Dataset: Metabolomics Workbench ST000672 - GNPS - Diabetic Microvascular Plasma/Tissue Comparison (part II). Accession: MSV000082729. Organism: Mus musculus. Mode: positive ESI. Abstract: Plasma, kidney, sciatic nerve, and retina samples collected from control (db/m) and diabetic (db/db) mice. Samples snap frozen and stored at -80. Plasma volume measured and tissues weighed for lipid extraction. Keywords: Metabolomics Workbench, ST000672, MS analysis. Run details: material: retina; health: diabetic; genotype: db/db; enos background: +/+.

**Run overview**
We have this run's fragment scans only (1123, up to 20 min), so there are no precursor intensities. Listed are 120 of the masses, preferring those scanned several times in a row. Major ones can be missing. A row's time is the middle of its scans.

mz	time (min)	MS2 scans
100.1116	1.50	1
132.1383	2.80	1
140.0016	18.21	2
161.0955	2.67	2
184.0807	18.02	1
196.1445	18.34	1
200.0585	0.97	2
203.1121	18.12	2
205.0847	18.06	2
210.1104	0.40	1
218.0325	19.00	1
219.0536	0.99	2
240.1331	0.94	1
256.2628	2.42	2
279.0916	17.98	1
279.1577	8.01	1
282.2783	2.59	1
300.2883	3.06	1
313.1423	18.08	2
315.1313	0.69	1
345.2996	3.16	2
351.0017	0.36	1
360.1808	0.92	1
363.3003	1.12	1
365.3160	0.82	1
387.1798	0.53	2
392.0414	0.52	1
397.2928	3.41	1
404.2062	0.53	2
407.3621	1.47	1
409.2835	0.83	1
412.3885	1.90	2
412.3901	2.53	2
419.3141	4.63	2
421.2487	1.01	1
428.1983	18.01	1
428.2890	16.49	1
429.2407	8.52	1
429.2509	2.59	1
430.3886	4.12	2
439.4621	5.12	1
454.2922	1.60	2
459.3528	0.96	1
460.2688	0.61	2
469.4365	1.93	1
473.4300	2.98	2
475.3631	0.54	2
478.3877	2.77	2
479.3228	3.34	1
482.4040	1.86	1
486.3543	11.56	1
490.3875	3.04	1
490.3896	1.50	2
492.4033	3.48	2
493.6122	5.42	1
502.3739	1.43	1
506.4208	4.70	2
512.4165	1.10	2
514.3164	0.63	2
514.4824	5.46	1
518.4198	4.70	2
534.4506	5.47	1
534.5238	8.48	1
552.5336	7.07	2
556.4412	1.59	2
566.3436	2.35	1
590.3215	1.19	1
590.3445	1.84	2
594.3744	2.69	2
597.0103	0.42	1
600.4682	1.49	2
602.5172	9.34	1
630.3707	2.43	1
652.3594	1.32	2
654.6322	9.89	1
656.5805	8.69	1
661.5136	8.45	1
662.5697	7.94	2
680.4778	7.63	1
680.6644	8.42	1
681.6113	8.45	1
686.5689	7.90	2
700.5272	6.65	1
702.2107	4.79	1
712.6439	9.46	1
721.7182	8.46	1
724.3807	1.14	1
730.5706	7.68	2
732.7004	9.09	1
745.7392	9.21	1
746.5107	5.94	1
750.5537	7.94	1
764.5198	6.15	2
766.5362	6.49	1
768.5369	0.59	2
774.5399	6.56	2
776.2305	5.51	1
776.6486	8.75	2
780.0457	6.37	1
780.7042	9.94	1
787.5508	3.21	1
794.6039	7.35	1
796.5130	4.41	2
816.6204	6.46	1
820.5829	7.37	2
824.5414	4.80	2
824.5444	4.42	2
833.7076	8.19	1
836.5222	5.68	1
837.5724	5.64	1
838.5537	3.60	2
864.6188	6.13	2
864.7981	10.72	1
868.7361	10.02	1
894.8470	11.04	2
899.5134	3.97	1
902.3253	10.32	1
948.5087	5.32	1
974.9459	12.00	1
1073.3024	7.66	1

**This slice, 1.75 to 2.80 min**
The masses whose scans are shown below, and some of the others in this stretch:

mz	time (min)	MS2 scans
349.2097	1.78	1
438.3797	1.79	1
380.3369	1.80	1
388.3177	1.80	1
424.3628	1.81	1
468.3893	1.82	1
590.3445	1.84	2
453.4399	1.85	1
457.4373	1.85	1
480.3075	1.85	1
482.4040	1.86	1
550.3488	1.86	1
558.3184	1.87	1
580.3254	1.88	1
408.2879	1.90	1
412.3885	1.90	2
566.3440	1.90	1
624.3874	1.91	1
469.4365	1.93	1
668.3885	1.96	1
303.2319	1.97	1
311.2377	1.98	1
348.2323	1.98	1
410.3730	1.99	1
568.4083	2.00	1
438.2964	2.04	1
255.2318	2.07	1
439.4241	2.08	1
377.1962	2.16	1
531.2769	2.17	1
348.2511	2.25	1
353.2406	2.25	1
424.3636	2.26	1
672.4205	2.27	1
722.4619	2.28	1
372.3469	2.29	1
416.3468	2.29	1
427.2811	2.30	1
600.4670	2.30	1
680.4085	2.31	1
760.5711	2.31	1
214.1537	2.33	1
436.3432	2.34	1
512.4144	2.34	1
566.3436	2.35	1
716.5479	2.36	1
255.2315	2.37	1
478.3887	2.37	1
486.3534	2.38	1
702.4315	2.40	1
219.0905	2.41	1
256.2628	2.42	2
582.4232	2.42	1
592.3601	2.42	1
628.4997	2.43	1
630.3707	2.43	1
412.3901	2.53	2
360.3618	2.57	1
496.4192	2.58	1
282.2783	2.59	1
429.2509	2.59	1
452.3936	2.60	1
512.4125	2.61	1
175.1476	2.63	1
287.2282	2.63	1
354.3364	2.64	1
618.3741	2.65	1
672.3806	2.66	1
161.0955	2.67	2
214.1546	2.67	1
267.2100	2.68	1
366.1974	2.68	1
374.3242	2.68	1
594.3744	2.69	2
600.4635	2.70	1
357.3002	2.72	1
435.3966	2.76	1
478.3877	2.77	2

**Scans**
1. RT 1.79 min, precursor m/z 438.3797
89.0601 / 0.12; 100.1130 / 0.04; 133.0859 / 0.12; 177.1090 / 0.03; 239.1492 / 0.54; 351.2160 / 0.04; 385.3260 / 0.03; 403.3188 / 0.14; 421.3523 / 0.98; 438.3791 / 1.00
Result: Likely formula C23H48O6 ([M+NH4]+, ion C23H52NO6+).
Peaks: 438.3791 precursor; 421.3523 C23H49O6+ loss of NH3; 239.1492 C10H23O6+ loss of C13H29N
Candidates for C23H48O6 [M+NH4]+, with the chance of each: 2-[2-[2-[2-(2-tridecoxyethoxy)ethoxy]ethoxy]ethoxy]ethanol, CCCCCCCCCCCCCOCCOCCOCCOCCOCCO: 0.20; CCCCCCCCCCCC(C)OCCOCCOCCOCCOCCO (in silico): 0.08; CC(C)CC(C)CCCC(C)CCOCCOCCOCCOCCOCCO: 0.03; none of these: 0.69

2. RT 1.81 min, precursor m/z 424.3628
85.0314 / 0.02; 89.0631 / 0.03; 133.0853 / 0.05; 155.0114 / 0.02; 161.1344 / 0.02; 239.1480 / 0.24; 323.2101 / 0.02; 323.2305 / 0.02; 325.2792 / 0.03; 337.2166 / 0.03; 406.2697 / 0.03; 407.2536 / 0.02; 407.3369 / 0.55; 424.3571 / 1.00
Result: Losses from the precursor: NH3 to 407.3369. Candidate ion formulas, none certain: C26H50NOS+ 0.12. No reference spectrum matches.

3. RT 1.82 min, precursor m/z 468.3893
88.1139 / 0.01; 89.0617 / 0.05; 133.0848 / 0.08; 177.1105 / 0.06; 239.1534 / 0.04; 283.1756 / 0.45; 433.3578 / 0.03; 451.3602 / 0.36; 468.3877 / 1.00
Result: Tentatively Hexaethylene glycol monododecyl ether, CCCCCCCCCCCCOCCOCCOCCOCCOCCOCCO or a related isomer (C24H50O7, [M+NH4]+).
Peaks: 468.3877 precursor; 451.3602 C24H51O7+ loss of NH3; 283.1756 C12H27O7+ loss of C12H27N
Candidates for C24H50O7 [M+NH4]+, with the chance of each: Hexaethylene glycol monododecyl ether, CCCCCCCCCCCCOCCOCCOCCOCCOCCOCCO: 0.27; CCCCCCCCCCC(C)OCCOCCOCCOCCOCCOCCO (in silico): 0.04; CCCCCCCC(CCCC)OCCOCCOCCOCCOCCOCCO: 0.03; none of these: 0.66

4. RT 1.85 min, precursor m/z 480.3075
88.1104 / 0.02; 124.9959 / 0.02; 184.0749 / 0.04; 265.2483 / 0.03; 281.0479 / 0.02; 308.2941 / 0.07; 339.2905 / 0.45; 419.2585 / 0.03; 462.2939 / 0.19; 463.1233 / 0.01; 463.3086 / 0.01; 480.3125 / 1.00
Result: The ion is best explained as C23H47NO7P+.
Peaks: 480.3125 precursor; 419.2585 C21H40O6P+ loss of C2H7NO; 339.2905 C21H39O3+ loss of C2H8NO4P; 308.2941 C20H38NO+ loss of C3H9O6P; 184.0749 C12H10NO+

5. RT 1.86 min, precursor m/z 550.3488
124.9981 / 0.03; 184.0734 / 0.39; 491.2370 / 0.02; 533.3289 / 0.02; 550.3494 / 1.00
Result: Composition C27H53NO8P+; not identified further.
Peaks: 550.3494 precursor; 184.0734 C5H15NO4P+
Candidates for C27H53NO8P [M+H]+, with the chance of each: CCCCCCCCC=CCCCCCCCC(=O)OC(COC=O)COP(=O)(O)OCC[N+](C)(C)C: 0.07; CCCCCCCCC=CCCCCCCCC(=O)OCC(COP(=O)(O)OCC[N+](C)(C)C)OC=O: 0.06; none of these: 0.87

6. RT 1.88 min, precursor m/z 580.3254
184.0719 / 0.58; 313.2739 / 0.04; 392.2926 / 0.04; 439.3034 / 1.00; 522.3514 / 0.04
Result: Tentative composition C27H51NO10P+.
Peaks: 439.3034 C25H43O6+ loss of C2H8NO4P; 392.2926 C20H43NO4P+ loss of C7H8O6; 313.2739 C19H37O3+; 184.0719 C5H15NO4P+

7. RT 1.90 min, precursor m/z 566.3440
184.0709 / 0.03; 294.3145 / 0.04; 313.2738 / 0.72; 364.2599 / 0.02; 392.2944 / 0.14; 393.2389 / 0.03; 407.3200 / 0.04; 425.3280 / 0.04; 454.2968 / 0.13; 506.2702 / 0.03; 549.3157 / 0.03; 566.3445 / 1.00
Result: Candidate ion formulas, none certain: C29H48N3O8+ 0.24. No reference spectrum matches.

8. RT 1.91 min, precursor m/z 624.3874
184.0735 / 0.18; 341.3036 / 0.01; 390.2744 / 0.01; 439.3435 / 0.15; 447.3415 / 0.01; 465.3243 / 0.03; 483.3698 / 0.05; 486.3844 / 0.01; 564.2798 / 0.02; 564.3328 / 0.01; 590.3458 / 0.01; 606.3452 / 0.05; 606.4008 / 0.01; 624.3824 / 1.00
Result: Tentative composition C30H59NO10P+.
Peaks: 624.3824 precursor; 590.3458 C29H53NO9P+; 564.3328 C27H51NO9P+ loss of C3H8O; 483.3698 C28H51O6+ loss of C2H8NO4P; 465.3243 C27H45O6+; 439.3435 C26H47O5+ loss of C4H12NO5P; 390.2744 C20H41NO4P+; 341.3036 C21H41O3+; 184.0735 C5H15NO4P+

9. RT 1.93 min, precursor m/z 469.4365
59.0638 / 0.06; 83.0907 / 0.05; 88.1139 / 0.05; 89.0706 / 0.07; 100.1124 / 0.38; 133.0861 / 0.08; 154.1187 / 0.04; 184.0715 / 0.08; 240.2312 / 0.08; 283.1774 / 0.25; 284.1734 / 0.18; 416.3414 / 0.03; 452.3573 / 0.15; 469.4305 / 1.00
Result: Low-mass fragments fit 100.1124 C6H14N+, 89.0706 C3H9N2O+. No confident formula. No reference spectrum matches.

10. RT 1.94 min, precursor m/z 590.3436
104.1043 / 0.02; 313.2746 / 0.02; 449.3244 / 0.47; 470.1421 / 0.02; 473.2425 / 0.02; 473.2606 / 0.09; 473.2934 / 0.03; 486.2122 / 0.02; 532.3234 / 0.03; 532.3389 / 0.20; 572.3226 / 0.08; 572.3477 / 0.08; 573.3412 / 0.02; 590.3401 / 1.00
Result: A weak lead: PE 24:2;O2, C29H54NO10P, [M+H-H2O]+.
Peaks: 590.3401 precursor; 532.3389 C27H51NO7P+ loss of C2H2O2; 449.3244 C27H45O5+ loss of C2H8NO4P; 313.2746 C19H37O3+

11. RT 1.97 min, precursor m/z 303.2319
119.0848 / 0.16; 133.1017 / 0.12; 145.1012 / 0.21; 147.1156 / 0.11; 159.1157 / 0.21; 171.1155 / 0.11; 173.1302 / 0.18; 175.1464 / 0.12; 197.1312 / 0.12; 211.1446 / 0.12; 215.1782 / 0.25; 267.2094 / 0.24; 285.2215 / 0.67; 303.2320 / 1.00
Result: Composition C20H31O2+; not identified further.
Peaks: 303.2320 precursor; 285.2215 C20H29O+ loss of H2O; 267.2094 C20H27+ loss of 2 H2O; 215.1782 C16H23+ loss of C4H8O2; 171.1155 C13H15+ loss of C7H16O2; 159.1157 C12H15+ loss of C8H16O2; 147.1156 C11H15+ loss of C9H16O2; 145.1012 C11H13+ loss of C9H18O2; 133.1017 C10H13+ loss of C10H18O2; 119.0848 C9H11+ loss of C11H20O2
Candidates for C20H30O2 [M+H]+, with the chance of each: Norethandrolone, CCC1(O)CCC2C3CCC4=CC(=O)CCC4C3CCC21C: 0.20; none of these: 0.80

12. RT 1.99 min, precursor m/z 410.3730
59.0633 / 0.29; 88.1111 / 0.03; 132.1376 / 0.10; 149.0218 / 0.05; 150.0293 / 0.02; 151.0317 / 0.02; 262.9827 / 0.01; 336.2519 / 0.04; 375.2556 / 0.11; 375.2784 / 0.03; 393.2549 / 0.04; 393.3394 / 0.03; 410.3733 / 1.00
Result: Low-mass fragments fit 132.1376 C7H18NO+, 88.1111 C5H14N+. No confident formula. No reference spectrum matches.

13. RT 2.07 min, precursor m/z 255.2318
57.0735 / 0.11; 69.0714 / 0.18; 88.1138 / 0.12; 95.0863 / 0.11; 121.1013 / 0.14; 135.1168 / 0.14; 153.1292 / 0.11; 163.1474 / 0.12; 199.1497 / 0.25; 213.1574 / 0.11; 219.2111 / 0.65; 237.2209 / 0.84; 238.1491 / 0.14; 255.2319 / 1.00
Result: Composition C16H31O2+; not identified further.
Peaks: 255.2319 precursor; 237.2209 C16H29O+ loss of H2O; 219.2111 C16H27+ loss of 2 H2O; 135.1168 C10H15+; 121.1013 C9H13+; 95.0863 C7H11+ loss of C9H20O2

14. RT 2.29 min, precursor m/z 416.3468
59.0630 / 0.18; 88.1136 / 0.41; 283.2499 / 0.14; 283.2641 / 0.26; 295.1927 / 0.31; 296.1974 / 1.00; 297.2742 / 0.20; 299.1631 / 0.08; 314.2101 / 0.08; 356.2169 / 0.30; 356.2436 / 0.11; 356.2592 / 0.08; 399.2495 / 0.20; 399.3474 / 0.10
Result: Tentative composition C25H47NNaO2+. May be an in-source fragment.

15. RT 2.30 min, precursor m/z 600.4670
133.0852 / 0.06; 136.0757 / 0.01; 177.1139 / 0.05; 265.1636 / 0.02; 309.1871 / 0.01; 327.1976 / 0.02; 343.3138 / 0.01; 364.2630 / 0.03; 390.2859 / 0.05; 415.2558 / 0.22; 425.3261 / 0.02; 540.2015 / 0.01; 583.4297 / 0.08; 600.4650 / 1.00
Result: Composition C30H66NO10+; not identified further.
Peaks: 600.4650 precursor; 415.2558 C18H39O10+ loss of C12H27N; 265.1636 C12H25O6+; 177.1139 C11H15NO+•; 133.0852 C6H13O3+

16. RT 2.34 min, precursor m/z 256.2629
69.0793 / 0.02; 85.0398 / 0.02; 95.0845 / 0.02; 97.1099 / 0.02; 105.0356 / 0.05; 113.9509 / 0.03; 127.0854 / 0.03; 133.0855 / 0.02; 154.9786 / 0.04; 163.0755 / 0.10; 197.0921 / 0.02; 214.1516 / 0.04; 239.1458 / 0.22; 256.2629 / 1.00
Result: Tentative composition C16H34NO+.

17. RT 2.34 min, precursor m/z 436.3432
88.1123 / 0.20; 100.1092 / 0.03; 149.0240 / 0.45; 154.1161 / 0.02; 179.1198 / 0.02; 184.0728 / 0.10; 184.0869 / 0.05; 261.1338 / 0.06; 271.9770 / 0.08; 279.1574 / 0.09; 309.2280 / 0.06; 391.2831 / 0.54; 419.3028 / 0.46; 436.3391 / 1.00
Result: Composition C26H46NO4+; not identified further. This scan alone may not settle the call.
Peaks: 436.3391 precursor; 391.2831 C24H39O4+ loss of C2H7N; 309.2280 C18H31NO3+•; 279.1574 C16H23O4+ loss of C10H23N; 149.0240 C8H5O3+

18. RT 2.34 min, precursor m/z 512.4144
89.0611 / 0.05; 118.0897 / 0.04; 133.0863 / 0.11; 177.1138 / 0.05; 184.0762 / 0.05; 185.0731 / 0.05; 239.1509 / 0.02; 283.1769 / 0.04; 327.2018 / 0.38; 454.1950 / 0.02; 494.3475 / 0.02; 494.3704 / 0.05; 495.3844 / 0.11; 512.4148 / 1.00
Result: Tentative composition C26H58NO8+. This scan alone may not settle the call.
Peaks: 512.4148 precursor; 327.2018 C14H31O8+ loss of C12H27N; 283.1769 C12H27O7+; 177.1138 C11H15NO+•; 133.0863 C6H13O3+
Candidates for C26H54O8 [M+NH4]+, with the chance of each: Dodecylheptaglycol, CCCCCCCCCCCCOCCOCCOCCOCCOCCOCCOCCO: 0.23; CCCCCCCC(CCCC)OCCOCCOCCOCCOCCOCCOCCO: 0.03; none of these: 0.74

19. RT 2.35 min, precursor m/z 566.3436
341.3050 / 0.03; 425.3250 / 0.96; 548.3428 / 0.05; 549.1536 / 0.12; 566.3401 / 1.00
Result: Composition C27H53NO9P+; not identified further.
Peaks: 566.3401 precursor; 425.3250 C25H45O5+ loss of C2H8NO4P

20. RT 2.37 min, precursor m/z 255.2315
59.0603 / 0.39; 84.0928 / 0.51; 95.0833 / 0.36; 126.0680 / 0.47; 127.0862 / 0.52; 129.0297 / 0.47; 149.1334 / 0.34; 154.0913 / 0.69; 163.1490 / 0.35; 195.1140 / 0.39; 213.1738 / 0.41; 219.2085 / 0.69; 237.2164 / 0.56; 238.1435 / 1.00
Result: Tentative composition C16H31O2+.

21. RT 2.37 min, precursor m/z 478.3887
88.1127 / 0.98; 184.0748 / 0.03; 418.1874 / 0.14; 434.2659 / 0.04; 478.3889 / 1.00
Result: Tentative composition C29H52NO4+.
Peaks: 478.3889 precursor; 88.1127 C5H14N+

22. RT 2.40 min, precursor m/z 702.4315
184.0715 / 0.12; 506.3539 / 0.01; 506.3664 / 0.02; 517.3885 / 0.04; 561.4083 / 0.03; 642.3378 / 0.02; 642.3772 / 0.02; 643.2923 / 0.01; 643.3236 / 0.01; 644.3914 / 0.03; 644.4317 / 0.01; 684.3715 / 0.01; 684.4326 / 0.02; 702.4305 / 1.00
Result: Tentative composition C36H65NO10P+.

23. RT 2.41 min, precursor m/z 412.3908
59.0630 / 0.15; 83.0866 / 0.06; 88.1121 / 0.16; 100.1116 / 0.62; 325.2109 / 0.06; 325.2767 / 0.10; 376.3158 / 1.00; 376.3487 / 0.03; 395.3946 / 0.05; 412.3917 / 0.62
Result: Low-mass fragments fit 100.1116 C6H14N+, 88.1121 C5H14N+, 83.0866 C6H11+. No confident formula. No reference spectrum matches.

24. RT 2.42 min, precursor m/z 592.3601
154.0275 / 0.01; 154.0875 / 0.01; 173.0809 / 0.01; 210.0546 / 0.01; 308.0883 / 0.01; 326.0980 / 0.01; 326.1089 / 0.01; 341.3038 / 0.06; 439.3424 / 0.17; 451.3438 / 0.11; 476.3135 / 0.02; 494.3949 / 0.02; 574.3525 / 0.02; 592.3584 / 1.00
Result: Losses from the precursor: C2H8NO4P to 451.3438. Candidate ion formulas, none certain: C31H50N3O8+ 0.09. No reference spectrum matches.

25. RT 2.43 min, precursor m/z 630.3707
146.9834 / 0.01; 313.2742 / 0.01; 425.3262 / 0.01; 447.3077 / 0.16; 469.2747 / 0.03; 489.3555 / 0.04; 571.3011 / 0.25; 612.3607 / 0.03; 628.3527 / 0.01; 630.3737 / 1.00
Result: A weak lead: PC 22:1;O, C30H58NO9P, [M+Na]+. This ion alone may not settle the call.
Peaks: 630.3737 precursor; 612.3607 C30H56NNaO8P+ loss of H2O; 571.3011 C27H49NaO9P+ loss of C3H9N; 489.3555 C28H50NaO5+ loss of C2H8NO4P; 313.2742 C19H37O3+

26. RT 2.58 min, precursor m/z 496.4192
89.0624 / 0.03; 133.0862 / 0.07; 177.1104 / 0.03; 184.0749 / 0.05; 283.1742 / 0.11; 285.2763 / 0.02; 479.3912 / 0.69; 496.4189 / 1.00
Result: Likely formula C26H54O7 ([M+NH4]+, ion C26H58NO7+). Likely class: Organooxygen compounds.
Peaks: 496.4189 precursor; 479.3912 C26H55O7+ loss of NH3; 283.1742 C12H27O7+

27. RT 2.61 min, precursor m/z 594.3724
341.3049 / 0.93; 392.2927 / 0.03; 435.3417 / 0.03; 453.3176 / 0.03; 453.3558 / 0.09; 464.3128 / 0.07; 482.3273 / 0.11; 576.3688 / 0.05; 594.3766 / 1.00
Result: Tentative composition C29H57NO9P+.
Peaks: 594.3766 precursor; 576.3688 C29H55NO8P+ loss of H2O; 482.3273 C23H49NO7P+ loss of C6H8O2; 464.3128 C23H47NO6P+ loss of C6H10O3; 453.3558 C27H49O5+ loss of C2H8NO4P; 341.3049 C21H41O3+

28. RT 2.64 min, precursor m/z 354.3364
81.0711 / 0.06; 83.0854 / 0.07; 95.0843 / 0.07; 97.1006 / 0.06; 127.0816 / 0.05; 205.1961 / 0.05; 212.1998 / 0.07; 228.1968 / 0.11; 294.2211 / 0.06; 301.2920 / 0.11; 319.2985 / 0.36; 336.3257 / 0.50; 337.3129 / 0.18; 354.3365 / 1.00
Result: Composition C22H44NO2+; not identified further.
Peaks: 354.3365 precursor; 336.3257 C22H42NO+ loss of H2O; 319.2985 C22H39O+ loss of H2O + NH3; 228.1968 C13H26NO2+ loss of C9H18; 212.1998 C13H26NO+ loss of C9H18O; 97.1006 C7H13+; 95.0843 C7H11+; 83.0854 C6H11+

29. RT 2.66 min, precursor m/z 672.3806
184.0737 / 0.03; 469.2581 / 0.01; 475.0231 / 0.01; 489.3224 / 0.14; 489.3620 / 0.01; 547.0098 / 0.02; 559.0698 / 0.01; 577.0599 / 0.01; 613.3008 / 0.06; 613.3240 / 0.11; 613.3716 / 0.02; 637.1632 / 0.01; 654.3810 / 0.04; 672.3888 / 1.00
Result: Likely the lipid PC 24:2;O2 (C32H60NO10P, [M+Na]+).

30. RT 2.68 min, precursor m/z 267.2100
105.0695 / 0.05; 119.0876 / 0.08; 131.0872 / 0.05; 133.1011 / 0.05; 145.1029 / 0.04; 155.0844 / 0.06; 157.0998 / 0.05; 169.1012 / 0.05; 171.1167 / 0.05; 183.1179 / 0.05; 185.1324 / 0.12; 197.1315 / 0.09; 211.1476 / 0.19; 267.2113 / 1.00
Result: Composition C20H27+; not identified further.
Peaks: 267.2113 precursor; 211.1476 C16H19+ loss of C4H8; 197.1315 C15H17+ loss of C5H10; 185.1324 C14H17+ loss of C6H10; 183.1179 C14H15+ loss of C6H12; 171.1167 C13H15+ loss of C7H12; 169.1012 C13H13+ loss of C7H14; 155.0844 C12H11+ loss of C8H16; 133.1011 C10H13+ loss of C10H14; 105.0695 C8H9+ loss of C12H18

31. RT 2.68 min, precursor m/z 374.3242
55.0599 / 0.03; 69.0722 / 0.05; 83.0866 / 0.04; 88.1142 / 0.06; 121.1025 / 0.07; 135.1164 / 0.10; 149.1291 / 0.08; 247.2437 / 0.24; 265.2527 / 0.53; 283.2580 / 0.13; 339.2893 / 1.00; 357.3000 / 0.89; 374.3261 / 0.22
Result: Composition C21H44NO4+; not identified further. Likely class: Glycerolipids.
Peaks: 374.3261 precursor; 357.3000 C21H41O4+ loss of NH3; 339.2893 C21H39O3+ loss of H2O + NH3; 265.2527 C18H33O+; 247.2437 C18H31+; 135.1164 C10H15+; 83.0866 C6H11+

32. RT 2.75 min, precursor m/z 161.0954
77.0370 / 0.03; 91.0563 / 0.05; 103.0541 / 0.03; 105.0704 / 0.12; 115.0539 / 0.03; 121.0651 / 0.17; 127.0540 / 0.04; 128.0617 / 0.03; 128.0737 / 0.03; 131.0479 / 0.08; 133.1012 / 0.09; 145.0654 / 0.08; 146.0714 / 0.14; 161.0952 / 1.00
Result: Composition C11H13O+; not identified further.
Peaks: 161.0952 precursor; 146.0714 C10H10O+•; 145.0654 C10H9O+ loss of CH4; 133.1012 C10H13+ loss of CO; 131.0479 C9H7O+ loss of C2H6; 128.0617 C10H8+•; 127.0540 C10H7+; 121.0651 C8H9O+ loss of C3H4; 115.0539 C9H7+ loss of C2H6O; 105.0704 C8H9+ loss of C3H4O; 103.0541 C8H7+ loss of C3H6O
Candidates, with the chance of each: 2,8-dimethyl-3,4-dihydro-2H-chromen-4-ol, Cc1cccc2c1OC(C)CC2O as [M+H-H2O]+: 0.04; 2,6-dimethyl-2H-chromene, Cc1ccc2c(c1)C=CC(C)O2 as [M+H]+: 0.03; 2,7-dimethyl-2H-chromene, Cc1ccc2c(c1)OC(C)C=C2 as [M+H]+: 0.03; Cc1ccc2c(c1)C(O)C(C)CO2 as [M+H-H2O]+ (in silico): 0.03; none of these: 0.87

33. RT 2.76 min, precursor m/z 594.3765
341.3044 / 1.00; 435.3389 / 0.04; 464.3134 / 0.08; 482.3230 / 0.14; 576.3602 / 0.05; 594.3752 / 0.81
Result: Tentative composition C29H57NO9P+.
Peaks: 594.3752 precursor; 482.3230 C23H49NO7P+ loss of C6H8O2; 464.3134 C23H47NO6P+ loss of C6H10O3; 341.3044 C21H41O3+

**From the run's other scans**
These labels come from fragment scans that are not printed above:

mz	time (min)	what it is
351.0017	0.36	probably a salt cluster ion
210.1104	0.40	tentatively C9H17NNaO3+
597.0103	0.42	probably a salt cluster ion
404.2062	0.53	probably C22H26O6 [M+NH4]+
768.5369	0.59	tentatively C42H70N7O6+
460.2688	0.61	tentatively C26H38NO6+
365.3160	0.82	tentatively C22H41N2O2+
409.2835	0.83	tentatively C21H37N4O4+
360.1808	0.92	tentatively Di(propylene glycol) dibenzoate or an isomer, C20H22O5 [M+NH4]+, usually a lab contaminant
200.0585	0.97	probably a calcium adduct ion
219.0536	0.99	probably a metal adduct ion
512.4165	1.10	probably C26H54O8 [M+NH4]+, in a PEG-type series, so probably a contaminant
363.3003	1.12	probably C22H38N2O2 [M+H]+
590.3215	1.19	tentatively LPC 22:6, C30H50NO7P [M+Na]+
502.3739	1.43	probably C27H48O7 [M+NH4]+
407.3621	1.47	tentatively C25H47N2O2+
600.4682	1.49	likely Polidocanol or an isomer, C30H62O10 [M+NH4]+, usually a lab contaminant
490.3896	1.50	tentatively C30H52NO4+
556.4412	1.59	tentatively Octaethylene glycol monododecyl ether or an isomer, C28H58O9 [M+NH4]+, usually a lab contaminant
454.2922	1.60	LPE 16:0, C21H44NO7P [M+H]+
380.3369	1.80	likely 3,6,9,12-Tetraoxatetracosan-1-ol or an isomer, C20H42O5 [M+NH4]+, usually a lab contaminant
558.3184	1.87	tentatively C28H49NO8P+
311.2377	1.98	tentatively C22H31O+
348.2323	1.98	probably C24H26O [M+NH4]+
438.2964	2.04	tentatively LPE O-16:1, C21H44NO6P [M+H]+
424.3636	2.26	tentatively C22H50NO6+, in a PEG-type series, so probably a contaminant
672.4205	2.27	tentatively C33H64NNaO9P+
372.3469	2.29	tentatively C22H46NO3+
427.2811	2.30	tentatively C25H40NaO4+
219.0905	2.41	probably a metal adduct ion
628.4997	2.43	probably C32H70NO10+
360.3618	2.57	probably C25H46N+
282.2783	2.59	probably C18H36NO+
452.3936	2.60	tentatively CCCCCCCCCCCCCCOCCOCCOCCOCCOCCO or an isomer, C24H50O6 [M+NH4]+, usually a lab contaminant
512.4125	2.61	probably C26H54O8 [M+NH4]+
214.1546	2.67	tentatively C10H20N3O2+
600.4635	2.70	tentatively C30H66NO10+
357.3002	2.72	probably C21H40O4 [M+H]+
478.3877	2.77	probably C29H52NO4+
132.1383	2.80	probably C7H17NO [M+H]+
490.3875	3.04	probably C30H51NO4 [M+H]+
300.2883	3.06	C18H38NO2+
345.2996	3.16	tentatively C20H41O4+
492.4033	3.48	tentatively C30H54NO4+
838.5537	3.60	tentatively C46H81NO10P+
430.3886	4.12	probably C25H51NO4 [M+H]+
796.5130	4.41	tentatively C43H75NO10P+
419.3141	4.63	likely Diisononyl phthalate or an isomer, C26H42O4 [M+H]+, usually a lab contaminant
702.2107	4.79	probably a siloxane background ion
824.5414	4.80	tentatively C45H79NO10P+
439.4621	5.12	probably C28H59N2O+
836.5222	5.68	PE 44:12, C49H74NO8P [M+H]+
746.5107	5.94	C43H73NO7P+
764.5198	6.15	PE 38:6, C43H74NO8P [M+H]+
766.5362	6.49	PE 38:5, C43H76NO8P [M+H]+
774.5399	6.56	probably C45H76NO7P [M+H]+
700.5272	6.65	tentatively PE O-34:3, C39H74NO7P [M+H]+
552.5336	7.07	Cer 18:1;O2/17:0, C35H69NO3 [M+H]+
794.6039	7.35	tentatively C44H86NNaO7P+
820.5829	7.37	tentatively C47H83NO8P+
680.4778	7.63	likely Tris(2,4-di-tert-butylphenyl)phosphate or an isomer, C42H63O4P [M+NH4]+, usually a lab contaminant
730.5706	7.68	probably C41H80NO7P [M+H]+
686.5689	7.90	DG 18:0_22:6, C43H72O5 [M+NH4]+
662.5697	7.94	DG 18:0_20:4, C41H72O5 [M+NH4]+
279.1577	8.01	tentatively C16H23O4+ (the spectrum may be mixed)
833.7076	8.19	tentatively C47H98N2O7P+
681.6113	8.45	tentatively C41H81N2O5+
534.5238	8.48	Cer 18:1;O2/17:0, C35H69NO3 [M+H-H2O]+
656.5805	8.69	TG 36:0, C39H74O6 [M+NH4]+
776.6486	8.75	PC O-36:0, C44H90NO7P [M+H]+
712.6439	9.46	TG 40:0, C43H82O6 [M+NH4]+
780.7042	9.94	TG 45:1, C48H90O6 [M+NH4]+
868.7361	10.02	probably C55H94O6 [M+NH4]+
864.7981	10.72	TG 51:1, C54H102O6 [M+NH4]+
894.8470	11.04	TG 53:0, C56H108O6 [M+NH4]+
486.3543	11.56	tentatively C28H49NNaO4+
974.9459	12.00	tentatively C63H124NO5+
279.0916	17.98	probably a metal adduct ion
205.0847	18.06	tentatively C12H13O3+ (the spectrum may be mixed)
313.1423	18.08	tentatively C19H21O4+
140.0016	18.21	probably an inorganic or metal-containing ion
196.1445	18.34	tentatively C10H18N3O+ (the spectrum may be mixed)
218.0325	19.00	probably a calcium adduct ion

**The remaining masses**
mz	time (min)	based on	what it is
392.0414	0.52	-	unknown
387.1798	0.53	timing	probably [M+H]+ of the molecule that gives 404.2062 (C22H26O6)
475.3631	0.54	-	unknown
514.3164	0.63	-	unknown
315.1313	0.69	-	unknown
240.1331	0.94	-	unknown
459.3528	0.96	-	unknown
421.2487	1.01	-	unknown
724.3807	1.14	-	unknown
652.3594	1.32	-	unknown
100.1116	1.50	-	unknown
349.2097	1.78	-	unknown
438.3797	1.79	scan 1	probably C23H48O6 [M+NH4]+, in a PEG-type series, so probably a contaminant
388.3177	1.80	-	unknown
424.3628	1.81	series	likely an ethoxylated polymer, one of a series with steps of C2H4O
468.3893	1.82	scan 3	tentatively Hexaethylene glycol monododecyl ether or an isomer, C24H50O7 [M+NH4]+, usually a lab contaminant
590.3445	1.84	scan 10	tentatively PE 24:2;O2, C29H54NO10P [M+H-H2O]+
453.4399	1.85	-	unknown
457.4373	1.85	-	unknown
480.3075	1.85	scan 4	C23H47NO7P+
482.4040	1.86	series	likely an ethoxylated polymer, one of a series with steps of C2H4O
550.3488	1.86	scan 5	C27H53NO8P+
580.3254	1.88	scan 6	tentatively C27H51NO10P+
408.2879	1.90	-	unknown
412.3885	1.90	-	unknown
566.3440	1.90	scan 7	unknown
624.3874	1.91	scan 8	tentatively C30H59NO10P+
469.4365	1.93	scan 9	unknown
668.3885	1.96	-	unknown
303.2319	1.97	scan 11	C20H31O2+
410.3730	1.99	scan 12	unknown
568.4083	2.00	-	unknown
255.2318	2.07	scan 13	C16H31O2+
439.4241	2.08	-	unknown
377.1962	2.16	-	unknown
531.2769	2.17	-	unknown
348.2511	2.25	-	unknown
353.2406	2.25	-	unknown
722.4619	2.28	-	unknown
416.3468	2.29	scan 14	tentatively C25H47NNaO2+
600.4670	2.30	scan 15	C30H66NO10+
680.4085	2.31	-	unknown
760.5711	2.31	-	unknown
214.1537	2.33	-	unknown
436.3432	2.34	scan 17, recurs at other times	probably C26H46NO4+ (perhaps background, or a peak's tail)
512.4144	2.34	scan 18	tentatively C26H58NO8+, in a PEG-type series, so probably a contaminant
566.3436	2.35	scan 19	C27H53NO9P+
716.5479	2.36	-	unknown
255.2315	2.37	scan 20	tentatively C16H31O2+
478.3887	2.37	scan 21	tentatively C29H52NO4+
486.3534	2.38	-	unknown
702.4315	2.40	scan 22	tentatively C36H65NO10P+
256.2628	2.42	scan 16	tentatively C16H34NO+
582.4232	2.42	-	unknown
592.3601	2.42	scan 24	unknown
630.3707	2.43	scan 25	tentatively PC 22:1;O, C30H58NO9P [M+Na]+
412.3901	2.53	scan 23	unknown
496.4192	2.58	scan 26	probably C26H54O7 [M+NH4]+
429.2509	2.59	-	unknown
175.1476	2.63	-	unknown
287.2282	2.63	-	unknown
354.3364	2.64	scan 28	C22H44NO2+
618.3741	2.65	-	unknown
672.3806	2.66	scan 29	likely PC 24:2;O2, C32H60NO10P [M+Na]+
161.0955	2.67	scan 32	C11H13O+
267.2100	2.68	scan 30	C20H27+
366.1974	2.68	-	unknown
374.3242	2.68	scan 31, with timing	probably [M+NH4]+ of the molecule that gives 357.3002 (C21H40O4)
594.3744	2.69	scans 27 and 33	tentatively C29H57NO9P+
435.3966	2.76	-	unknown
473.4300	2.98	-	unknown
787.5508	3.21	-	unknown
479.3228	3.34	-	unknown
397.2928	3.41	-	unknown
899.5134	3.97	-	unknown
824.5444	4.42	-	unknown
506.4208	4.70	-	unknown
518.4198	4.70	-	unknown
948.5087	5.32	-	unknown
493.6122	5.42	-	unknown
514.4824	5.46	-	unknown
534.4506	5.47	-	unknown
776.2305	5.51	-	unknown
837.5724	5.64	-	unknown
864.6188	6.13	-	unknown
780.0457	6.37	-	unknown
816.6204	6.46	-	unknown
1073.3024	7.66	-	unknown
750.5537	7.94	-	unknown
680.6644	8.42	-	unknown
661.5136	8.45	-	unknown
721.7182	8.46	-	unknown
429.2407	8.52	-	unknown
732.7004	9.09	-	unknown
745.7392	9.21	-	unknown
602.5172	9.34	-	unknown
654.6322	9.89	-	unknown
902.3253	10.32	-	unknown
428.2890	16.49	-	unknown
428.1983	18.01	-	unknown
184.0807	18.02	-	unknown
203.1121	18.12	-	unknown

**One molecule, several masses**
- At 0.53 min, 2 masses probably come from one molecule, C22H26O6: 404.2062 [M+NH4]+ and 387.1798 [M+H]+.
- At 2.72 min, 2 masses probably come from one molecule, C21H40O4: 357.3002 [M+H]+ and 374.3242 [M+NH4]+.